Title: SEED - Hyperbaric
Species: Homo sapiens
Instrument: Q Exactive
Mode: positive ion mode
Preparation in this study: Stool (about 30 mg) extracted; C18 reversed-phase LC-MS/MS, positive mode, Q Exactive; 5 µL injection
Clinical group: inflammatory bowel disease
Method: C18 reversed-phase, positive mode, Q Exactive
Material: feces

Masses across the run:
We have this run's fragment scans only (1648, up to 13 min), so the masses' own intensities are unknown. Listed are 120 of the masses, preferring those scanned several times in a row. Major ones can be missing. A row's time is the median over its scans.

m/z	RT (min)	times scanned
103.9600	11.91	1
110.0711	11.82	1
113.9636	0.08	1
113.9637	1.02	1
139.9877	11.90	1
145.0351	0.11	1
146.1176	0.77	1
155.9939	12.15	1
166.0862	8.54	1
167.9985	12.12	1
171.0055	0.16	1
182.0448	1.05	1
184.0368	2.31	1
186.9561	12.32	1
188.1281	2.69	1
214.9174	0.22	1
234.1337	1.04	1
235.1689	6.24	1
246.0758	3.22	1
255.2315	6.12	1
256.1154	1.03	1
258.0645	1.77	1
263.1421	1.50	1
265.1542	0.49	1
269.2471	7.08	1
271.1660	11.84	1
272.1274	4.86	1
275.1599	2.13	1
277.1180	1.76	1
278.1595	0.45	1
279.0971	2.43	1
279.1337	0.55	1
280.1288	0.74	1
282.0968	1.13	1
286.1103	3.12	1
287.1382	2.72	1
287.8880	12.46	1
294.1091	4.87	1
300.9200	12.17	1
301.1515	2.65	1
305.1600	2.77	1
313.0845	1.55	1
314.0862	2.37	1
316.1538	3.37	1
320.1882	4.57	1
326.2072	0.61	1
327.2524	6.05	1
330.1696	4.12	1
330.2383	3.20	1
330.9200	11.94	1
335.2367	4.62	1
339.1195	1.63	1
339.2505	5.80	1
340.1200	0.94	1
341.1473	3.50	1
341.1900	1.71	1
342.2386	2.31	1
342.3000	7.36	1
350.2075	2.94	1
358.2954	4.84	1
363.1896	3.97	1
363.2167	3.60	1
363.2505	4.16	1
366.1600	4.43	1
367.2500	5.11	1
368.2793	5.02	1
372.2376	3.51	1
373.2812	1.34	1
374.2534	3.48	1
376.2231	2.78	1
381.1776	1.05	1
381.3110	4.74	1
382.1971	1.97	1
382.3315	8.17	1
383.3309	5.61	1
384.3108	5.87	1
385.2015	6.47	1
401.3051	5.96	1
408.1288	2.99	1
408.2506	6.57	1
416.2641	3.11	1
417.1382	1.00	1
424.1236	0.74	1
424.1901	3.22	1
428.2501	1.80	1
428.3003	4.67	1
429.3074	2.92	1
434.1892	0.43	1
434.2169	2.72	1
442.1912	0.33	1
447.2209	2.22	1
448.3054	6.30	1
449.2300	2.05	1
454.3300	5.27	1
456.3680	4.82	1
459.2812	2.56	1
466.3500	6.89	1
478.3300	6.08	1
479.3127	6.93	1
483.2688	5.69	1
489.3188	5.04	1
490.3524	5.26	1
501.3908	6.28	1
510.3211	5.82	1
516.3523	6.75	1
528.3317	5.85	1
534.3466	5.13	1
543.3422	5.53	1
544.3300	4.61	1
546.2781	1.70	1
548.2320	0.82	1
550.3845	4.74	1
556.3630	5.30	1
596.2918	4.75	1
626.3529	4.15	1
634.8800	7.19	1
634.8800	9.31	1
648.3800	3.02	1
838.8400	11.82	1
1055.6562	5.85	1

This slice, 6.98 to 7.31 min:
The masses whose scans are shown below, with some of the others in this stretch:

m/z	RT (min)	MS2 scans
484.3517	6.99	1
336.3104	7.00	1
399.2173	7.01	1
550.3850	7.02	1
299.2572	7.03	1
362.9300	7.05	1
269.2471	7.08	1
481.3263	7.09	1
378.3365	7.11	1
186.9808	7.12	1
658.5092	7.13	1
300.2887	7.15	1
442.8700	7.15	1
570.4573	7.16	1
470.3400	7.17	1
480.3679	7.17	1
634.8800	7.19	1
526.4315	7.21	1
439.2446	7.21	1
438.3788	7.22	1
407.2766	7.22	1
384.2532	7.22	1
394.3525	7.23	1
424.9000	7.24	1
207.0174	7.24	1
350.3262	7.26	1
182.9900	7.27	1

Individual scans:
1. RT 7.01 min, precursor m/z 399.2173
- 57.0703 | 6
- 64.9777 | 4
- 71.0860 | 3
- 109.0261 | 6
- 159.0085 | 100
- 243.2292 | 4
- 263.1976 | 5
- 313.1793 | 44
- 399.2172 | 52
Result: Tentative composition C19H36NaO5S+.
Peak assignments:
399.2172 C19H36NaO5S+ precursor
263.1976 C15H28NaO2+
109.0261 C4H6NaO2+
57.0703 C4H9+

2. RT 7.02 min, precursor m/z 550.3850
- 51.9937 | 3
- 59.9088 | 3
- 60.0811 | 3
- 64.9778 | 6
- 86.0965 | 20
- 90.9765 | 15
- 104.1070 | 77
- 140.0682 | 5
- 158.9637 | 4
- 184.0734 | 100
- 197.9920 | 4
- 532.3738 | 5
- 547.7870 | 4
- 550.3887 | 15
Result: lysophosphatidylcholine; LPC 20:1; C28H56NO7P; [M+H]+. Double-bond position and branching are not determined.
Peak assignments:
550.3887 C28H57NO7P+ precursor
184.0734 C5H15NO4P+
104.1070 C5H14NO+
86.0965 C5H12N+

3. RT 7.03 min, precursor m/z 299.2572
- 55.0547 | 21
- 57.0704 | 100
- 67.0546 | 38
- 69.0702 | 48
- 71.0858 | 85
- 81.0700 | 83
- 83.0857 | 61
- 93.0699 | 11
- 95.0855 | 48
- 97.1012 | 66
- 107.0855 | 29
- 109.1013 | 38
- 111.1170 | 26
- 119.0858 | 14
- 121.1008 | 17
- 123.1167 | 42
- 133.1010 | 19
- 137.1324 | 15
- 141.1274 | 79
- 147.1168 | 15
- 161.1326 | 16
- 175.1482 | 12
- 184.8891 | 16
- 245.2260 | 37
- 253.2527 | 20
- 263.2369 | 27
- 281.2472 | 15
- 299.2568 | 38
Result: Ion formula C18H35O3+; adduct and structure open. Likely class: Fatty Acyls.
Peak assignments:
299.2568 C18H35O3+ precursor
281.2472 C18H33O2+
263.2369 C18H31O+
253.2527 C17H33O+
245.2260 C18H29+
161.1326 C12H17+
147.1168 C11H15+
141.1274 C9H17O+
137.1324 C10H17+
133.1010 C10H13+
123.1167 C9H15+
121.1008 C9H13+
119.0858 C9H11+
111.1170 C8H15+
109.1013 C8H13+
107.0855 C8H11+
97.1012 C7H13+
95.0855 C7H11+
93.0699 C7H9+
83.0857 C6H11+
81.0700 C6H9+
71.0858 C5H11+
69.0702 C5H9+
67.0546 C5H7+
57.0704 C4H9+
55.0547 C4H7+

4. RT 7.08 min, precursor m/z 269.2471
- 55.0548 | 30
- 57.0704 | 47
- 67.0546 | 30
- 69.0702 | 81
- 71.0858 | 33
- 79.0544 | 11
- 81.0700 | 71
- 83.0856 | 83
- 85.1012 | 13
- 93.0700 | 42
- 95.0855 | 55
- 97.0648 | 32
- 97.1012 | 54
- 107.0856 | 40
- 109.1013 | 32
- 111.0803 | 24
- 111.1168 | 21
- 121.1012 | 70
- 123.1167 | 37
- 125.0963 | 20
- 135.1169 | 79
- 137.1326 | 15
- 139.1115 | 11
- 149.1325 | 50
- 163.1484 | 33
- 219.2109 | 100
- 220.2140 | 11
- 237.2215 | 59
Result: Ion formula C17H33O2+; adduct and structure open. Likely class: Fatty Acyls.
Possible structures for C17H34O3 [M+H-H2O]+ (probability):
methyl 7-hydroxyhexadecanoate, CCCCCCCCCC(O)CCCCCC(=O)OC, p=0.07
methyl 10-hydroxyhexadecanoate, CCCCCCC(O)CCCCCCCCC(=O)OC, p=0.07
methyl 8-hydroxyhexadecanoate, CCCCCCCCC(O)CCCCCCC(=O)OC, p=0.06
methyl 6-hydroxyhexadecanoate, CCCCCCCCCCC(O)CCCCC(=O)OC, p=0.05
methyl 9-hydroxyhexadecanoate, CCCCCCCC(O)CCCCCCCC(=O)OC, p=0.03
other, p=0.72
Peak assignments:
237.2215 C16H29O+
219.2109 C16H27+
139.1115 C9H15O+
137.1326 C10H17+
135.1169 C10H15+
125.0963 C8H13O+
123.1167 C9H15+
121.1012 C9H13+
111.1168 C8H15+
111.0803 C7H11O+
109.1013 C8H13+
107.0856 C8H11+
97.1012 C7H13+
97.0648 C6H9O+
95.0855 C7H11+
93.0700 C7H9+
85.1012 C6H13+
83.0856 C6H11+
81.0700 C6H9+
79.0544 C6H7+
71.0858 C5H11+
69.0702 C5H9+
67.0546 C5H7+
57.0704 C4H9+
55.0548 C4H7+

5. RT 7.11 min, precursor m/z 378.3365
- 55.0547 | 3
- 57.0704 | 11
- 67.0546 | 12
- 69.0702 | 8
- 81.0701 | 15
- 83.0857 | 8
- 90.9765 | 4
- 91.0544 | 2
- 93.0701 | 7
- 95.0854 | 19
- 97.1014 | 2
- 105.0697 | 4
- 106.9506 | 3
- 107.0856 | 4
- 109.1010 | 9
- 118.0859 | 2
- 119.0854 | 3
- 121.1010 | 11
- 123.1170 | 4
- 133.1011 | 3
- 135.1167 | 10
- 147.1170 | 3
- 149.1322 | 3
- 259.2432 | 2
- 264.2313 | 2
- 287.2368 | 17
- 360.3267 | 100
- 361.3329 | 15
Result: Tentatively the lipid FA 20:3;O amide of isobutylamine (C24H43NO2, [M+H]+).
Peak assignments:
360.3267 C24H42NO+
135.1167 C10H15+
121.1010 C9H13+
109.1010 C8H13+
95.0854 C7H11+
93.0701 C7H9+
83.0857 C6H11+
81.0701 C6H9+
69.0702 C5H9+
67.0546 C5H7+
57.0704 C4H9+

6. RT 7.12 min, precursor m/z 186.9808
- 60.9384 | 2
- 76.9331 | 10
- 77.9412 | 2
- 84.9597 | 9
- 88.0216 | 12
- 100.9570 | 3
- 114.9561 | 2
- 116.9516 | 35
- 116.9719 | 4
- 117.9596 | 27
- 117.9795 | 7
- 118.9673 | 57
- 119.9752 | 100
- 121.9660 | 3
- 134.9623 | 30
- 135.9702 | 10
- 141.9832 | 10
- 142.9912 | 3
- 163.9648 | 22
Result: Reads as inorganic or metal-containing ion.

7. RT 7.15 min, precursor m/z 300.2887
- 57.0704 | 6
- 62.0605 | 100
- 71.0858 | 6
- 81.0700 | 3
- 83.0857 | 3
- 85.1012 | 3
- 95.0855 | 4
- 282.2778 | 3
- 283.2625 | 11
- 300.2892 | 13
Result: [M+H]+ of Palmitoylethanolamide (C18H37NO2); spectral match. C(CCCCCCCCCCC)CCCC(=O)NCCO Chain, branch and double-bond positions are not determined. Class: Organic acids and derivatives > Carboximidic acids and derivatives.
Peak assignments:
300.2892 C18H38NO2+ precursor
283.2625 C18H35O2+
95.0855 C7H11+
85.1012 C6H13+
83.0857 C6H11+
81.0700 C6H9+
71.0858 C5H11+
62.0605 C2H8NO+
57.0704 C4H9+

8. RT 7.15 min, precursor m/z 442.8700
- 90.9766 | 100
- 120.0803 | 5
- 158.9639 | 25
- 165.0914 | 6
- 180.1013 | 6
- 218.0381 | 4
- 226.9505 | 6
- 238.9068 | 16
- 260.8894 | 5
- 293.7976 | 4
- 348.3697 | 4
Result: Reads as inorganic or metal-containing ion.

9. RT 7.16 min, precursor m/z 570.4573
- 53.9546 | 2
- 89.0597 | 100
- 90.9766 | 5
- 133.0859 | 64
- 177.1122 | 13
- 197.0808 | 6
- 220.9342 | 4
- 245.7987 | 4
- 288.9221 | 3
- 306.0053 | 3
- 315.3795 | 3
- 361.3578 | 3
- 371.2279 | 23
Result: C29H64NO9+; most likely C29H60O9 as [M+NH4]+. No structure assigned. Likely class: Organooxygen compounds.
Possible structures for C29H60O9 [M+NH4]+ (probability):
CCCCCCCCCCCC(C)OCCOCCOCCOCCOCCOCCOCCOCCO, p=0.26
CCCCCCCCCCCCCOCCOCCOCCOCCOCCOCCOCCOCCO, p=0.14
CCCCCCCCCCC(CC)OCCOCCOCCOCCOCCOCCOCCOCCO (in silico), p=0.04
CCCCCCC(CCCCCC)OCCOCCOCCOCCOCCOCCOCCOCCO (in silico), p=0.03
other, p=0.53
Peak assignments:
371.2279 C16H35O9+
197.0808 C10H13O4+
177.1122 C8H17O4+
133.0859 C6H13O3+
89.0597 C4H9O2+

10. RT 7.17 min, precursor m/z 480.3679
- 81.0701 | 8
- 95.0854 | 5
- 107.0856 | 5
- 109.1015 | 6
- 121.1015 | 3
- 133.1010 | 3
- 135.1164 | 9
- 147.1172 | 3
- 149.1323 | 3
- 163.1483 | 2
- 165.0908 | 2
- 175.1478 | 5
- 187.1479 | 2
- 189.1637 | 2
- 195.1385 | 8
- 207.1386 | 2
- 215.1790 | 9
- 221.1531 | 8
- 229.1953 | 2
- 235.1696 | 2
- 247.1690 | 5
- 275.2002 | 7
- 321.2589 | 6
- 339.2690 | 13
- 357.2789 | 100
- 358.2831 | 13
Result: Tentative composition C28H50NO5+. Much of the strong signal is not assigned to this ion.

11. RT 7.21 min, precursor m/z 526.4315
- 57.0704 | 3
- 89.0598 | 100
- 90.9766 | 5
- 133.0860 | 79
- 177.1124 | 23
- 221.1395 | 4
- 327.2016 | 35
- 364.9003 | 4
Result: C27H60NO8+; most likely C27H56O8 as [M+NH4]+. No structure assigned. Likely class: Organooxygen compounds.
Possible structures for C27H56O8 [M+NH4]+ (probability):
CCCCCCCCCCCCCOCCOCCOCCOCCOCCOCCOCCO, p=0.19
CCCCCCCCCCCC(C)OCCOCCOCCOCCOCCOCCOCCO (in silico), p=0.10
other, p=0.71
Peak assignments:
327.2016 C14H31O8+

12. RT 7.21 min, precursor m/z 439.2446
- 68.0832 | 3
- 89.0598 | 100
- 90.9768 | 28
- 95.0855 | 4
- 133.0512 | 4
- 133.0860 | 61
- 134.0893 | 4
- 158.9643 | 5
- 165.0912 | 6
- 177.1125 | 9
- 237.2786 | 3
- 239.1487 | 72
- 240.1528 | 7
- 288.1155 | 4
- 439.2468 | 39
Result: Tentative composition C25H36NaO5+. Another ion of the same compound would help confirm this.
Peak assignments:
439.2468 C25H36NaO5+ precursor
165.0912 C10H13O2+

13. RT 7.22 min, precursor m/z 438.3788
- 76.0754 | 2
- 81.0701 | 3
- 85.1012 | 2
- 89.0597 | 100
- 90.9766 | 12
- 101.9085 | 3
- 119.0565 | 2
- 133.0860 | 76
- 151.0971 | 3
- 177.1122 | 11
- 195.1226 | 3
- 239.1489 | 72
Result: C23H52NO6+; most likely C23H48O6 as [M+NH4]+. No structure assigned. Likely class: Organooxygen compounds.
Possible structures for C23H48O6 [M+NH4]+ (probability):
2-[2-[2-[2-(2-tridecoxyethoxy)ethoxy]ethoxy]ethoxy]ethanol, CCCCCCCCCCCCCOCCOCCOCCOCCOCCO, p=0.13
CCCCCCCCCCCC(C)OCCOCCOCCOCCOCCO (in silico), p=0.08
CCCCCCCC(CCCCC)OCCOCCOCCOCCOCCO, p=0.03
other, p=0.76
Peak assignments:
239.1489 C10H23O6+

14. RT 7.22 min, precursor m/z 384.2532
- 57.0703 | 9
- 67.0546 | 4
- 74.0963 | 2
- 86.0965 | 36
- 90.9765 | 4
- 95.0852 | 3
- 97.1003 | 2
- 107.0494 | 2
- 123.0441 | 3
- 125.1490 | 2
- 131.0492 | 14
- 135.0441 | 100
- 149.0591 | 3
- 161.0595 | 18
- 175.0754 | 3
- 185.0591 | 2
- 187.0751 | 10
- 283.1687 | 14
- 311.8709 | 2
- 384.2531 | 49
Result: guineensine, C24H33NO3, [M+H]+, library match (level 2). SMILES CC(C)CNC(=O)C=CC=CCCCCCCC=Cc1ccc2c(c1)OCO2 The spectrum does not place double bonds or branches. Class: Organoheterocyclic compounds / Benzodioxoles.
Peak assignments:
384.2531 C24H34NO3+ precursor
283.1687 C19H23O2+
187.0751 C12H11O2+
185.0591 C12H9O2+
175.0754 C11H11O2+
161.0595 C10H9O2+
149.0591 C9H9O2+
135.0441 C8H7O2+
131.0492 C9H7O+
123.0441 C7H7O2+
107.0494 C7H7O+
95.0852 C7H11+
86.0965 C5H12N+
74.0963 C4H12N+
67.0546 C5H7+
57.0703 C4H9+

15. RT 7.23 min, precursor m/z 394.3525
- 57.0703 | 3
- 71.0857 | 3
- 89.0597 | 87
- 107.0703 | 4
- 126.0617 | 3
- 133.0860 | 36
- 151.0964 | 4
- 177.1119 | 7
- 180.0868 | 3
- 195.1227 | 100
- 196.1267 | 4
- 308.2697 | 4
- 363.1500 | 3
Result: C21H48NO5+; most likely C21H44O5 as [M+NH4]+. No structure assigned. Likely class: Organooxygen compounds.
Possible structures for C21H44O5 [M+NH4]+ (probability):
2-[2-[2-(2-tridecoxyethoxy)ethoxy]ethoxy]ethanol, CCCCCCCCCCCCCOCCOCCOCCOCCO, p=0.13
2-[2-[2-(2-tridecan-7-yloxyethoxy)ethoxy]ethoxy]ethanol, CCCCCCC(CCCCCC)OCCOCCOCCOCCO, p=0.06
CCCCCCCCCCCC(C)OCCOCCOCCOCCO (in silico), p=0.04
other, p=0.77
Peak assignments:
195.1227 C8H19O5+
151.0964 C6H15O4+

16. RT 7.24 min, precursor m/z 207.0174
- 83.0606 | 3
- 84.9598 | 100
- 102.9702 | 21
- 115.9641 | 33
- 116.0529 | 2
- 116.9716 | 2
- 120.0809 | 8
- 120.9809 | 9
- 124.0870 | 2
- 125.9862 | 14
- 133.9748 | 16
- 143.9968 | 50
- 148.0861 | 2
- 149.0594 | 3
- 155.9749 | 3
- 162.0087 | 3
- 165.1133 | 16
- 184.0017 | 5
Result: Reads as inorganic or metal-containing ion.

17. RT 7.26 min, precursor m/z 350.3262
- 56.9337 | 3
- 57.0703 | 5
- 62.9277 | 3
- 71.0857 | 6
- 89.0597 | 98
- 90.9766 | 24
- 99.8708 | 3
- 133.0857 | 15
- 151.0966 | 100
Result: C19H44NO4+; most likely C19H40O4 as [M+NH4]+. No structure assigned. Likely class: Organooxygen compounds.
Possible structures for C19H40O4 [M+NH4]+ (probability):
2-[2-(2-tridecoxyethoxy)ethoxy]ethanol, CCCCCCCCCCCCCOCCOCCOCCO, p=0.50
2-[2-(2-tridecan-2-yloxyethoxy)ethoxy]ethanol, CCCCCCCCCCCC(C)OCCOCCOCCO, p=0.09
other, p=0.41
Peak assignments:
151.0966 C6H15O4+
71.0857 C5H11+
57.0703 C4H9+

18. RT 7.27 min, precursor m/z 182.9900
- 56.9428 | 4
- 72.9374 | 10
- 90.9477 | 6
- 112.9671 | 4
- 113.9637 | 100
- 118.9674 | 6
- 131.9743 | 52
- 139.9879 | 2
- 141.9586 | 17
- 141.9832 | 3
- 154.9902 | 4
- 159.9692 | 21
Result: Reads as inorganic or metal-containing ion.

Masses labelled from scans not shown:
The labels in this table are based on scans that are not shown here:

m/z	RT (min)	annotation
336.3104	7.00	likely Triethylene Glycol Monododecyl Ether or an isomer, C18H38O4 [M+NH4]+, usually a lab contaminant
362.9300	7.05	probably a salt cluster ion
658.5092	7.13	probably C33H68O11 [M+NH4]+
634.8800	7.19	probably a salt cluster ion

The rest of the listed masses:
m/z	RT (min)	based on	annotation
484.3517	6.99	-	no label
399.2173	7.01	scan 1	tentatively C19H36NaO5S+
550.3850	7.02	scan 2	LPC 20:1, C28H56NO7P [M+H]+
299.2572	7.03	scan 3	C18H35O3+
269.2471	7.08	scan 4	C17H33O2+
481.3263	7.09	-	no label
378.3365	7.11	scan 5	tentatively FA 20:3;O amide of isobutylamine, C24H43NO2 [M+H]+
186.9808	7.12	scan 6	probably an inorganic or metal-containing ion
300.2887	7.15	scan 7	putatively Palmitoylethanolamide or an isomer, C18H37NO2 [M+H]+
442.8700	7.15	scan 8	probably an inorganic or metal-containing ion
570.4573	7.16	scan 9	probably C29H60O9 [M+NH4]+
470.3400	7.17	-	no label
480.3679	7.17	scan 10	tentatively C28H50NO5+ (the spectrum may be mixed)
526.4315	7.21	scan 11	probably C27H56O8 [M+NH4]+
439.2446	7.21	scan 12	tentatively C25H36NaO5+
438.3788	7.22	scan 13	probably C23H48O6 [M+NH4]+
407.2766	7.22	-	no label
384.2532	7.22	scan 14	putatively guineensine or an isomer, C24H33NO3 [M+H]+
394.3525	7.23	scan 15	probably C21H44O5 [M+NH4]+
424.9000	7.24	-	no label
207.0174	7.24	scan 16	probably an inorganic or metal-containing ion
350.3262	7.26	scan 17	probably C19H40O4 [M+NH4]+
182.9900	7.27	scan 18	probably an inorganic or metal-containing ion